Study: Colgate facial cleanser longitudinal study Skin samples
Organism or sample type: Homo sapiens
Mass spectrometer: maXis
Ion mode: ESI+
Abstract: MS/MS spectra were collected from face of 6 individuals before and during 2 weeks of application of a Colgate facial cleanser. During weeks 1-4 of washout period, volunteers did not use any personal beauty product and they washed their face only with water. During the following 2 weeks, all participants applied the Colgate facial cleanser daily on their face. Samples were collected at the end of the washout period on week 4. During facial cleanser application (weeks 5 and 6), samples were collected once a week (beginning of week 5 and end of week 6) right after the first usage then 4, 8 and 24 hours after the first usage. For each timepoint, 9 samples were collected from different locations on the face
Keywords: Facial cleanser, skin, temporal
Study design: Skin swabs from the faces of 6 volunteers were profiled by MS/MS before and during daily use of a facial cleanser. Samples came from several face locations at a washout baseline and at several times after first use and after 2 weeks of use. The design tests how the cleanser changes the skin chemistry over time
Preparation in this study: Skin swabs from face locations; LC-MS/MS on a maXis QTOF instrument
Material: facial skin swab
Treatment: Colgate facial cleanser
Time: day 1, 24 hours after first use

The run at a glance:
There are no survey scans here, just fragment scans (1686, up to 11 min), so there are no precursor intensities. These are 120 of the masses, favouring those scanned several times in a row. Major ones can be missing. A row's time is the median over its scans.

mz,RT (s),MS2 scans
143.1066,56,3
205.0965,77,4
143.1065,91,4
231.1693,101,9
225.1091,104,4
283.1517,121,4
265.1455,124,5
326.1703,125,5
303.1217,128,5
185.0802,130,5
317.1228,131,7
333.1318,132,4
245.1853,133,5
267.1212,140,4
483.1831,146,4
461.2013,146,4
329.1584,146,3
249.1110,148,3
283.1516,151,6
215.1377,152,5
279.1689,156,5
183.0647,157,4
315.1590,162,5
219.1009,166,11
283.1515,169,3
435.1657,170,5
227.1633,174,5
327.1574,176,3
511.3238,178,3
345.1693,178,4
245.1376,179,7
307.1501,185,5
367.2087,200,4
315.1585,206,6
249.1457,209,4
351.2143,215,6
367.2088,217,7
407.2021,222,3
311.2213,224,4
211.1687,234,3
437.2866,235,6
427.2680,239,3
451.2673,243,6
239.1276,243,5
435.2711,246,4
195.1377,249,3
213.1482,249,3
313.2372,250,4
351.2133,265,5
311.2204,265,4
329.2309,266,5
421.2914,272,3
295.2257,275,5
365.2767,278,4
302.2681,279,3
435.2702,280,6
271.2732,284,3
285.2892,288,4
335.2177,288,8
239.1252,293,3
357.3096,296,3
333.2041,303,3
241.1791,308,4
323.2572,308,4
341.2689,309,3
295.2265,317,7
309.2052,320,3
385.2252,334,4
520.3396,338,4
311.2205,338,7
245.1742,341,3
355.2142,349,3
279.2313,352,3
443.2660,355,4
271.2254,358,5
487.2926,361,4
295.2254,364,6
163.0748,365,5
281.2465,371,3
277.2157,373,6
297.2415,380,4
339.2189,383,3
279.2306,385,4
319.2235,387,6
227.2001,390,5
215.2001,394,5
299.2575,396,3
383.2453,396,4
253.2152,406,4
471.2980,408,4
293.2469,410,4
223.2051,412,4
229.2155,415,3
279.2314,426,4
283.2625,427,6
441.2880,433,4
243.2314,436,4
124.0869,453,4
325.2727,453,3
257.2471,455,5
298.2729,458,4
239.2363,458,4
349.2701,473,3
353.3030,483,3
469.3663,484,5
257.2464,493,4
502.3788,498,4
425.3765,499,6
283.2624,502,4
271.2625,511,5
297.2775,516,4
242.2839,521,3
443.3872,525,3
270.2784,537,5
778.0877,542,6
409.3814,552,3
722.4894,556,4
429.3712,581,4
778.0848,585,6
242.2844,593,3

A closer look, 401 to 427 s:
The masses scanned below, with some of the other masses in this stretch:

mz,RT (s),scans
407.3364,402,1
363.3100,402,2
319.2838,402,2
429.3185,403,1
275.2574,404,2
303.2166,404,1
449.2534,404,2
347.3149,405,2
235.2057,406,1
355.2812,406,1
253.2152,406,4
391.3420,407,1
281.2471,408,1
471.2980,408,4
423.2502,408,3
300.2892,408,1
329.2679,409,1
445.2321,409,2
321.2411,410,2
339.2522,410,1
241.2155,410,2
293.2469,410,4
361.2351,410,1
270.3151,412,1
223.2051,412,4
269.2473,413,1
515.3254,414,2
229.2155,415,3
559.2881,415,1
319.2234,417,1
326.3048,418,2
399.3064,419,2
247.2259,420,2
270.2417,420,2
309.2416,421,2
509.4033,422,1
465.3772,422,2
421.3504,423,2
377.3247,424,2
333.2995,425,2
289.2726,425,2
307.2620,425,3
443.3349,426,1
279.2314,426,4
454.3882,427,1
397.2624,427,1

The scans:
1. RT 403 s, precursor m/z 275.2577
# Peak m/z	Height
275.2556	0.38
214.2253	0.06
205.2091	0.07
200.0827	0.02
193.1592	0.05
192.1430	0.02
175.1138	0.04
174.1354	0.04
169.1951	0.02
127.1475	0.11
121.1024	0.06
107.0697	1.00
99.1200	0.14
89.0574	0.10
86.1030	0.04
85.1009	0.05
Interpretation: [M+H]+ of C16H34O3; a weak lead is 2-(2-dodecoxyethoxy)ethanol, CCCCCCCCCCCCOCCOCCO or something close to it. This scan alone may not settle the call.
Peak assignments:
  85.1009 C6H13+
  107.0697 C4H11O3+
  127.1475 C9H19+
  275.2556 C16H35O3+ precursor

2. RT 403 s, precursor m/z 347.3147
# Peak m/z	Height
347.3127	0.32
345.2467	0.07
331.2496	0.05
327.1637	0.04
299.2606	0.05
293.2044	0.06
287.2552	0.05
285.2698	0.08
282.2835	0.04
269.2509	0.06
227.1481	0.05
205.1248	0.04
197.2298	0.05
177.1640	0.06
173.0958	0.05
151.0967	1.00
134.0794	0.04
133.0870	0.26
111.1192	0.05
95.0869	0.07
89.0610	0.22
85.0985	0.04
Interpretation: C20H43O4+; most likely C20H42O4 as [M+H]+. No structure assigned.
Ranked candidates for C20H42O4 [M+H]+:
  2-[2-(2-tetradecoxyethoxy)ethoxy]ethanol, CCCCCCCCCCCCCCOCCOCCOCCO: 44%
  2-[2-(2-tetradecan-2-yloxyethoxy)ethoxy]ethanol, CCCCCCCCCCCCC(C)OCCOCCOCCO: 3%
  1-[2-[2-(2-hexoxyethoxy)ethoxy]ethoxy]octane, CCCCCCCCOCCOCCOCCOCCCCCC: 3%
  something else: 50%
Peak assignments:
  151.0967 C6H15O4+
  177.1640 C13H21+
  347.3127 C20H43O4+ precursor

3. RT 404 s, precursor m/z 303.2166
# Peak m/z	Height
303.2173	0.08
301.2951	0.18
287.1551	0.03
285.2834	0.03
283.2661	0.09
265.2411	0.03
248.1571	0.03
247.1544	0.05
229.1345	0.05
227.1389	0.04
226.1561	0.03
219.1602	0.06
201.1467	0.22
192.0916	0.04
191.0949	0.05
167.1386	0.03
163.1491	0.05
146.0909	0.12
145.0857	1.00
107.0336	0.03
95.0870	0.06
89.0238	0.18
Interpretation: C16H31O5+; most likely C16H30O5 as [M+H]+. No structure assigned.
Ranked candidates for C16H30O5 [M+H]+:
  dibutyl 2-butoxybutanedioate, CCCCOC(=O)CC(OCCCC)C(=O)OCCCC: 50%
  bis(2-methylpropyl) 2-(2-methylpropoxy)butanedioate, CC(C)COC(=O)CC(OCC(C)C)C(=O)OCC(C)C: 15%
  something else: 35%
Peak assignments:
  89.0238 C3H5O3+
  145.0857 C7H13O3+
  163.1491 C12H19+
  201.1467 C11H21O3+
  219.1602 C11H23O4+ (loss of C5H8O)
  247.1544 C12H23O5+ (loss of C4H8)
  303.2173 C16H31O5+ precursor

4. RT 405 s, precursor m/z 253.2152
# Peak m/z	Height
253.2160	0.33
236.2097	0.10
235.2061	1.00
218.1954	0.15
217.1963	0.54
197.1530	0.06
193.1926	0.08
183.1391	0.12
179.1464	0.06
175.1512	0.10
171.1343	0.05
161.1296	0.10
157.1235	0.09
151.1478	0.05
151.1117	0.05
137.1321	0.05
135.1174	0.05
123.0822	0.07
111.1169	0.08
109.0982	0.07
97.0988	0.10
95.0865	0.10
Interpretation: Composition C16H29O2+; not identified further.
Peak assignments:
  95.0865 C7H11+
  111.1169 C8H15+
  135.1174 C10H15+
  137.1321 C10H17+
  151.1117 C10H15O+
  151.1478 C11H19+
  183.1391 C11H19O2+ (loss of C5H10)
  197.1530 C12H21O2+ (loss of C4H8)
  217.1963 C16H25+ (loss of 2 H2O)
  235.2061 C16H27O+ (loss of H2O)
  253.2160 C16H29O2+ precursor

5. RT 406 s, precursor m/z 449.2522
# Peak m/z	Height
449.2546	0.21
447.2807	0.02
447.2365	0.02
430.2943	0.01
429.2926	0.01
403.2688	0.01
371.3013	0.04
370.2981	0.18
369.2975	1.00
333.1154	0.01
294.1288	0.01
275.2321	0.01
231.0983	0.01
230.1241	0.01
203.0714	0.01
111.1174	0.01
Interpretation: [M+Na]+ of C20H42O7S; probably 2-[2-(2-tetradecoxyethoxy)ethoxy]ethyl hydrogen sulfate, CCCCCCCCCCCCCCOCCOCCOCCOS(=O)(=O)O or a near isomer.
Peak assignments:
  369.2975 C20H42NaO4+ (loss of SO3)
  449.2546 C20H42NaO7S+ precursor

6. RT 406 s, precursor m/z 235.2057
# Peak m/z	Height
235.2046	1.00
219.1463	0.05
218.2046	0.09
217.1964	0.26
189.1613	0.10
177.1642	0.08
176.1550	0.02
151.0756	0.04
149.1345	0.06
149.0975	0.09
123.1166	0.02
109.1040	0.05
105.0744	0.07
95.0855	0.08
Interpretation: Composition C16H27O+; not identified further. May be an in-source fragment.

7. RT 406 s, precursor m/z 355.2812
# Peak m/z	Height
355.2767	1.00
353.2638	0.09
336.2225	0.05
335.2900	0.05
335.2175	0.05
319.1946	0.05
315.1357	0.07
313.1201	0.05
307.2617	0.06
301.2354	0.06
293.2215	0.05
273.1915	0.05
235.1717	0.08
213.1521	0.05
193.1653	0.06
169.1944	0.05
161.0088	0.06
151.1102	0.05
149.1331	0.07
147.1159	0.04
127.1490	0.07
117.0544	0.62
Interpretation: Ranked ion formulas (unconfirmed): C21H39O4+, score 0.20. Small ions: 169.1944 C12H25+, 149.1331 C11H17+, 127.1490 C9H19+, 117.0544 C5H9O3+.

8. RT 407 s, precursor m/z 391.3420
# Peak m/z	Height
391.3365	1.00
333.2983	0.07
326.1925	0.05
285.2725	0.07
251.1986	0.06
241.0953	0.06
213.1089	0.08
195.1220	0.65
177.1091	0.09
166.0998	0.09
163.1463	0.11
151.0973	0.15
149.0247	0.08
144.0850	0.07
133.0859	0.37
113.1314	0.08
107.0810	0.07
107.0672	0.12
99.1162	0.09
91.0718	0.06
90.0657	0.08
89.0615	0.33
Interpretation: Small ions: 113.1314 C8H17+, 99.1162 C7H15+.

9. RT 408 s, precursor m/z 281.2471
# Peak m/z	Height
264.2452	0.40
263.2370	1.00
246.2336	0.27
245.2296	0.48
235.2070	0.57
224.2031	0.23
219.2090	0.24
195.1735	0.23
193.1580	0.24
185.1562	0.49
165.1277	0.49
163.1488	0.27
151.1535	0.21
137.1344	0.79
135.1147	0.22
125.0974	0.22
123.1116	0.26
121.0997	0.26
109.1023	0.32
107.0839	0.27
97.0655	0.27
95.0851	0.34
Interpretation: Lipid FA 18:2 (C18H32O2, [M+H]+); chains and positions are not fixed.
Peak assignments:
  95.0851 C7H11+
  97.0655 C6H9O+
  109.1023 C8H13+
  121.0997 C9H13+
  163.1488 C12H19+
  165.1277 C11H17O+
  193.1580 C13H21O+ (loss of C5H12O)
  195.1735 C13H23O+ (loss of C5H10O)
  219.2090 C16H27+ (loss of C2H6O2)
  235.2070 C16H27O+ (loss of C2H6O)
  263.2370 C18H31O+ (loss of H2O)

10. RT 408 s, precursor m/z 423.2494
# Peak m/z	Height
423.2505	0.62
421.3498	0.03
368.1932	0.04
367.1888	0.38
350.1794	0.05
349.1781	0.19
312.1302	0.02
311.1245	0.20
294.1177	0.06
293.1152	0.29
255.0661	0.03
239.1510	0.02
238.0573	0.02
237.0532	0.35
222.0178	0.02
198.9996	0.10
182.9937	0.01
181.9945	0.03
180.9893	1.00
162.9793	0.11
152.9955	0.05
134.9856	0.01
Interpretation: [M+H]+ of C20H39O7P, probably dibutyl 2-dibutoxyphosphorylbutanedioate, CCCCOC(=O)CC(C(=O)OCCCC)P(=O)(OCCCC)OCCCC.
Ranked candidates for C20H39O7P [M+H]+:
  dibutyl 2-dibutoxyphosphorylbutanedioate, CCCCOC(=O)CC(C(=O)OCCCC)P(=O)(OCCCC)OCCCC: 76%
  something else: 24%
Peak assignments:
  152.9955 C3H6O5P+
  162.9793 C4H4O5P+
  180.9893 C4H6O6P+
  198.9996 C4H8O7P+
  237.0532 C8H14O6P+
  293.1152 C12H22O6P+
  311.1245 C12H24O7P+
  349.1781 C16H30O6P+ (loss of C4H10O)
  367.1888 C16H32O7P+ (loss of C4H8)
  423.2505 C20H40O7P+ precursor

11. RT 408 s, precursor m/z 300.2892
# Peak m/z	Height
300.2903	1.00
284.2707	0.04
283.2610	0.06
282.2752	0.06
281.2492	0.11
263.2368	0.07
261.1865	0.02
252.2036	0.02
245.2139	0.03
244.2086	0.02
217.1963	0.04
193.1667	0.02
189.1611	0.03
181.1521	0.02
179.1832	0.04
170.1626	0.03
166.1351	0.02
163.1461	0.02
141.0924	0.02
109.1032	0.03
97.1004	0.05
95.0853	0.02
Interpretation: Composition C18H38NO2+; not identified further.

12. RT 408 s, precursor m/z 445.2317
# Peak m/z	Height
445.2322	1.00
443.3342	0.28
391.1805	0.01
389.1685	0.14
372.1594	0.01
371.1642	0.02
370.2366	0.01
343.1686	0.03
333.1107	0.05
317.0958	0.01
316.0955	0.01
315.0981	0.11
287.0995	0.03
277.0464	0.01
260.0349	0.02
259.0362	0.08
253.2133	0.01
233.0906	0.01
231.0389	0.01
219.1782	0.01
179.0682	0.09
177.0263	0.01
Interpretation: Elutes with scan 10, and the two masses fit one molecule, C20H39O7P, as [M+H]+ there and [M+Na]+ here. The ion is then C20H39NaO7P+.

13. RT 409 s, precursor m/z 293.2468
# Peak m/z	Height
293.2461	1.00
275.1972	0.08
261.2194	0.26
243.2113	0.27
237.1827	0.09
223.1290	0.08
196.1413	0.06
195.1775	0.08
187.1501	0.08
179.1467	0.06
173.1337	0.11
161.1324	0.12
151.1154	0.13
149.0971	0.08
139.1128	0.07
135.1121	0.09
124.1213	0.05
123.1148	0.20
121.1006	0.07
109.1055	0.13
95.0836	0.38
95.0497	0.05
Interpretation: Composition C19H33O2+; not identified further.

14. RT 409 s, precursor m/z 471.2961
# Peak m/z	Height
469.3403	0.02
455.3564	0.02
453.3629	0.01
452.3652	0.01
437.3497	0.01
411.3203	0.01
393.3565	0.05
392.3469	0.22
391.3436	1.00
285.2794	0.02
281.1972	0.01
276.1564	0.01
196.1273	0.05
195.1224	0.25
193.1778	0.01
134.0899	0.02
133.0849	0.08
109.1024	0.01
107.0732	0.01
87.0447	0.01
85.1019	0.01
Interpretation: [M+H]+ of C22H46O8S; probably CCCCCCCCCCCCCCOCCOCCOCCOCCOS(=O)(=O)O or a near isomer.
Peak assignments:
  133.0849 C6H13O3+
  195.1224 C8H19O5+
  391.3436 C22H47O5+ (loss of SO3)

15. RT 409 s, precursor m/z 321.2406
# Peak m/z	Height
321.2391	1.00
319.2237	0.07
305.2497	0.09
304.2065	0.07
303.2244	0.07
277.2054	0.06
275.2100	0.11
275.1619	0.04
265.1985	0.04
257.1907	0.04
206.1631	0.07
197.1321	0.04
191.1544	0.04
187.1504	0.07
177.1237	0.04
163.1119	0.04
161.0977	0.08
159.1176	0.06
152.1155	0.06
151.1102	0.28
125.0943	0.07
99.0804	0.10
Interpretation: Ion formula probably C18H34NaO3+. Another ion of the same compound would help confirm this.

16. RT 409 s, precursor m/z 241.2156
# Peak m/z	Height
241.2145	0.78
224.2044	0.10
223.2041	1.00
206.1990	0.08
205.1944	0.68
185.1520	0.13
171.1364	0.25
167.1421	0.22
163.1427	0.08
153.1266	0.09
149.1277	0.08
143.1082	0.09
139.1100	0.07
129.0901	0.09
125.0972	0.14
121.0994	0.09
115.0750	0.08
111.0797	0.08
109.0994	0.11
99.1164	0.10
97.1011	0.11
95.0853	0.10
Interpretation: C15H29O2+; most likely C15H28O2 as [M+H]+. No structure assigned.
Peak assignments:
  95.0853 C7H11+
  97.1011 C7H13+
  99.1164 C7H15+
  111.0797 C7H11O+
  115.0750 C6H11O2+
  125.0972 C8H13O+
  129.0901 C7H13O2+
  153.1266 C10H17O+ (loss of C5H12O)
  167.1421 C11H19O+ (loss of C4H10O)
  171.1364 C10H19O2+ (loss of C5H10)
  185.1520 C11H21O2+ (loss of C4H8)
  205.1944 C15H25+ (loss of 2 H2O)
  223.2041 C15H27O+ (loss of H2O)
  241.2145 C15H29O2+ precursor

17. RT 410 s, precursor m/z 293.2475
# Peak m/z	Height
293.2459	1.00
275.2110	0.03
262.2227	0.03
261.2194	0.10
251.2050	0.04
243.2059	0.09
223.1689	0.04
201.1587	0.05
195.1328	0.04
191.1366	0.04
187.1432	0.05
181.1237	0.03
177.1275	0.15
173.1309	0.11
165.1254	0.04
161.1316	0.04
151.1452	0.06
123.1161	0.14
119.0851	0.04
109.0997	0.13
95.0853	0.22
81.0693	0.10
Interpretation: Composition C19H33O2+; not identified further.
Peak assignments:
  81.0693 C6H9+
  95.0853 C7H11+
  109.0997 C8H13+
  119.0851 C9H11+
  123.1161 C9H15+
  161.1316 C12H17+
  177.1275 C12H17O+
  223.1689 C14H23O2+ (loss of C5H10)
  261.2194 C18H29O+ (loss of CH4O)
  293.2459 C19H33O2+ precursor

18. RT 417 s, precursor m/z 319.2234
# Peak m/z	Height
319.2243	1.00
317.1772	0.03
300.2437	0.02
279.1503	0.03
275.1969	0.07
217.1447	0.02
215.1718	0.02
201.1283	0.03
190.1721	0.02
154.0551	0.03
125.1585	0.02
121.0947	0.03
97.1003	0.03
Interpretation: Ion formula probably C20H31O3+. This scan alone may not settle the call.

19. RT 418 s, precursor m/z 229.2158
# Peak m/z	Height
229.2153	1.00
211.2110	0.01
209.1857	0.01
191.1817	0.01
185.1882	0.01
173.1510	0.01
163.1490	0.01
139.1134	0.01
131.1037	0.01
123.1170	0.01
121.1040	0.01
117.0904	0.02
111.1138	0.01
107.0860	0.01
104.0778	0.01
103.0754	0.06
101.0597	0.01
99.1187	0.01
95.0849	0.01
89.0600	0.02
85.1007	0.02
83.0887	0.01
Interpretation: Composition C14H29O2+; not identified further. Class: Fatty Acyls.
Peak assignments:
  85.1007 C6H13+
  95.0849 C7H11+
  101.0597 C5H9O2+
  103.0754 C5H11O2+
  107.0860 C8H11+
  117.0904 C6H13O2+
  123.1170 C9H15+
  163.1490 C12H19+
  185.1882 C12H25O+ (loss of C2H4O)
  229.2153 C14H29O2+ precursor

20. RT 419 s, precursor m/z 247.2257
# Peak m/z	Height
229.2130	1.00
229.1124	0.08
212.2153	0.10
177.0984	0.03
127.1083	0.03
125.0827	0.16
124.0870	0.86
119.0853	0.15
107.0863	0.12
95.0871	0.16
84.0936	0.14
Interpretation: Ion formula probably C14H31O3+. This scan alone may not settle the call.

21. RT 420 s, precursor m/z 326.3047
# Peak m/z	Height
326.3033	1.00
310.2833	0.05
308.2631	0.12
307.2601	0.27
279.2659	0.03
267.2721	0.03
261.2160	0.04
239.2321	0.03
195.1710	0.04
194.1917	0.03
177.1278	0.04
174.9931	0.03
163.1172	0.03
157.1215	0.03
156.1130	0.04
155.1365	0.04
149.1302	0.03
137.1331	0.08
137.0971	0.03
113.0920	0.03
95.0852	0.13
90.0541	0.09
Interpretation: Composition C20H40NO2+; not identified further.

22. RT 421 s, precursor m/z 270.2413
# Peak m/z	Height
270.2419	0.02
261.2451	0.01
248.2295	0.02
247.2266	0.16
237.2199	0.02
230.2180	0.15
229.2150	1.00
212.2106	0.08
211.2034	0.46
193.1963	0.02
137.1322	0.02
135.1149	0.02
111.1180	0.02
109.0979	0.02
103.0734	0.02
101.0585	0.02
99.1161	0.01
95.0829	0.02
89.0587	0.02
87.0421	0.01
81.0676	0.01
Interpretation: Composition C16H32NO2+; not identified further. This scan alone may not settle the call.
Peak assignments:
  229.2150 C14H29O2+ (loss of C2H3N)
  270.2419 C16H32NO2+ precursor

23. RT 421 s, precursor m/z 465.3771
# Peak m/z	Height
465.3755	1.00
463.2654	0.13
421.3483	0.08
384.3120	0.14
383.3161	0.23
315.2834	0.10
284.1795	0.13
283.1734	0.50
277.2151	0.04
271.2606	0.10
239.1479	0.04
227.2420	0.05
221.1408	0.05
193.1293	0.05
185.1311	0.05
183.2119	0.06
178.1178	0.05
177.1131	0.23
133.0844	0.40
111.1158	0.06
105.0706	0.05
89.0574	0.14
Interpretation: Ion formula probably C25H53O7+. This scan alone may not settle the call.
Ranked candidates for C25H52O7 [M+H]+:
  CCCCCCCCCCCCCOCCOCCOCCOCCOCCOCCO: 27%
  CC(C)CCCCCCCCCCOCCOCCOCCOCCOCCOCCO: 5%
  CCCCCCCCC(CCCC)OCCOCCOCCOCCOCCOCCO: 5%
  CCCCCCCC(CCCCC)OCCOCCOCCOCCOCCOCCO: 4%
  CCCCCCCOCCOCCOCCOCCOCCOCCOCCCCCC: 3%
  something else: 56%
Peak assignments:
  105.0706 C8H9+
  111.1158 C8H15+
  183.2119 C13H27+
  185.1311 C14H17+
  239.1479 C10H23O6+
  271.2606 C17H35O2+
  283.1734 C12H27O7+
  383.3161 C23H43O4+
  421.3483 C23H49O6+ (loss of C2H4O)
  465.3755 C25H53O7+ precursor

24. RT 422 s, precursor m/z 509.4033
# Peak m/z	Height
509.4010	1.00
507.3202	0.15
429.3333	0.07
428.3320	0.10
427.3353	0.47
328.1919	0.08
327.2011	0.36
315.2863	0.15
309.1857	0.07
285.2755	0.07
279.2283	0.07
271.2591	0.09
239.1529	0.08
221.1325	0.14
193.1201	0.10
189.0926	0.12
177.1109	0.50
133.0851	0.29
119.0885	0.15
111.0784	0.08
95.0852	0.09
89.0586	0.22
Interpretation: Ion formula probably C27H57O8+.

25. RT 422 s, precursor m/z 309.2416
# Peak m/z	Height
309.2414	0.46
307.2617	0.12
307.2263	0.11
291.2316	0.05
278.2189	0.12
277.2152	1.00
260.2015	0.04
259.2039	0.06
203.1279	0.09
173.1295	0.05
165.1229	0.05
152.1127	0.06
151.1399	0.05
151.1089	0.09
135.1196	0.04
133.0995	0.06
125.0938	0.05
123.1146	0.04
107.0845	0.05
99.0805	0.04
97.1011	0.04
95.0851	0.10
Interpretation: C19H33O3+; most likely C19H32O3 as [M+H]+. No structure assigned. This scan alone may not settle the call.
Peak assignments:
  95.0851 C7H11+
  107.0845 C8H11+
  259.2039 C18H27O+
  277.2152 C18H29O2+ (loss of CH4O)
  291.2316 C19H31O2+ (loss of H2O)
  309.2414 C19H33O3+ precursor

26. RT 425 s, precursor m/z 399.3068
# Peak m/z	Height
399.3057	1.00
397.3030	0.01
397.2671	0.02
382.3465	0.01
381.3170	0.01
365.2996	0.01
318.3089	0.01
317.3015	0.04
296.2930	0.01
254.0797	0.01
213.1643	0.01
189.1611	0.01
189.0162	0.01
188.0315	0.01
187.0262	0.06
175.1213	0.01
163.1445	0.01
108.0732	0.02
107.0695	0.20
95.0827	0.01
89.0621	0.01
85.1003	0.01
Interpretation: C21H44NaO5+; most likely C21H44O5 as [M+Na]+. No structure assigned. Another ion of the same compound would help confirm this.
Peak assignments:
  107.0695 C4H11O3+
  399.3057 C21H44NaO5+ precursor

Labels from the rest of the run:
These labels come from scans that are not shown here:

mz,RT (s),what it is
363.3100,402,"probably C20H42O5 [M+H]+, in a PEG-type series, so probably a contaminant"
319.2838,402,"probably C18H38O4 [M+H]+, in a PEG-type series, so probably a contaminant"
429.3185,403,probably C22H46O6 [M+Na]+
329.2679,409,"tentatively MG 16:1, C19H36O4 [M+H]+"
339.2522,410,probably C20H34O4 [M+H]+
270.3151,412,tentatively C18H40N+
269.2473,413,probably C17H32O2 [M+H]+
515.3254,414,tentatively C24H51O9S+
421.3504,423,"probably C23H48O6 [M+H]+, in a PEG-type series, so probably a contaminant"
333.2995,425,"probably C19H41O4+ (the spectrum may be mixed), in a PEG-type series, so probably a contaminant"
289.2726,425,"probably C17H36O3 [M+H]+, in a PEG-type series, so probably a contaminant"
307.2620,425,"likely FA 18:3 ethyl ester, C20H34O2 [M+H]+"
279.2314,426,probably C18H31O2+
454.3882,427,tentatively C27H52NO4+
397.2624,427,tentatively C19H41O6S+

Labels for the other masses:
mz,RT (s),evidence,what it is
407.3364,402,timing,probably [M+H]+ of the molecule that gives 429.3185 (C22H46O6)
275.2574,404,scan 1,"tentatively 2-(2-dodecoxyethoxy)ethanol or an isomer, C16H34O3 [M+H]+, usually a lab contaminant"
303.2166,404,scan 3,probably C16H30O5 [M+H]+
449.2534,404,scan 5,"likely 2-[2-(2-tetradecoxyethoxy)ethoxy]ethyl hydrogen sulfate or an isomer, C20H42O7S [M+Na]+, usually a lab contaminant"
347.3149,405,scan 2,probably C20H42O4 [M+H]+
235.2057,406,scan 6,probably C16H27O+
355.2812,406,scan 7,not assigned
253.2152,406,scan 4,C16H29O2+
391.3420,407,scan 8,not assigned
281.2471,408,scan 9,"FA 18:2, C18H32O2 [M+H]+"
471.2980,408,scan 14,"likely CCCCCCCCCCCCCCOCCOCCOCCOCCOS(=O)(=O)O or an isomer, C22H46O8S [M+H]+, usually a lab contaminant"
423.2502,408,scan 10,"likely dibutyl 2-dibutoxyphosphorylbutanedioate, C20H39O7P [M+H]+, usually a lab contaminant"
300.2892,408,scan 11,probably C18H38NO2+
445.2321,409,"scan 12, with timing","probably [M+Na]+ of the molecule that gives 423.2502 (likely dibutyl 2-dibutoxyphosphorylbutanedioate), usually a lab contaminant"
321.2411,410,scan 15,tentatively C18H34NaO3+
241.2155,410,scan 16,probably C15H28O2 [M+H]+
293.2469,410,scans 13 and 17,probably C19H33O2+
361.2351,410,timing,probably [M+Na]+ of the molecule that gives 339.2522 (C20H34O4)
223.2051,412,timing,probably [M+H-H2O]+ of the molecule that gives 241.2155 (C15H28O2)
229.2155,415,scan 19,C14H29O2+
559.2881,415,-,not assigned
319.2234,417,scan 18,tentatively C20H31O3+
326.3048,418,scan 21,probably C20H40NO2+
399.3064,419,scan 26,probably C21H44O5 [M+Na]+
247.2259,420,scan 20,tentatively C14H31O3+
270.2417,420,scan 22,probably C16H32NO2+
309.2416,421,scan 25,probably C19H32O3 [M+H]+
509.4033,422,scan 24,"tentatively C27H57O8+, in a PEG-type series, so probably a contaminant"
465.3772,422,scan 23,"tentatively C25H53O7+, in a PEG-type series, so probably a contaminant"
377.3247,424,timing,probably [M+H]+ of the molecule that gives 399.3064 (C21H44O5)
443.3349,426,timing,"probably [M+Na]+ of the molecule that gives 421.3504 (C23H48O6), in a PEG-type series, so probably a contaminant"

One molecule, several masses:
- At 403 s, 2 masses probably come from one molecule, C22H46O6: 429.3185 [M+Na]+ and 407.3364 [M+H]+.
- At 408 s, 2 masses probably come from one molecule, likely dibutyl 2-dibutoxyphosphorylbutanedioate (C20H39O7P), usually a lab contaminant: 423.2502 [M+H]+ and 445.2321 [M+Na]+.
- At 410 s, 2 masses probably come from one molecule, C20H34O4: 339.2522 [M+H]+ and 361.2351 [M+Na]+.
- At 410 s, 2 masses probably come from one molecule, C15H28O2: 241.2155 [M+H]+ and 223.2051 [M+H-H2O]+.
- At 419 s, 2 masses probably come from one molecule, C21H44O5: 399.3064 [M+Na]+ and 377.3247 [M+H]+.
- At 423 s, 2 masses probably come from one molecule, C23H48O6, in a PEG-type series, so probably a contaminant: 421.3504 [M+H]+ and 443.3349 [M+Na]+.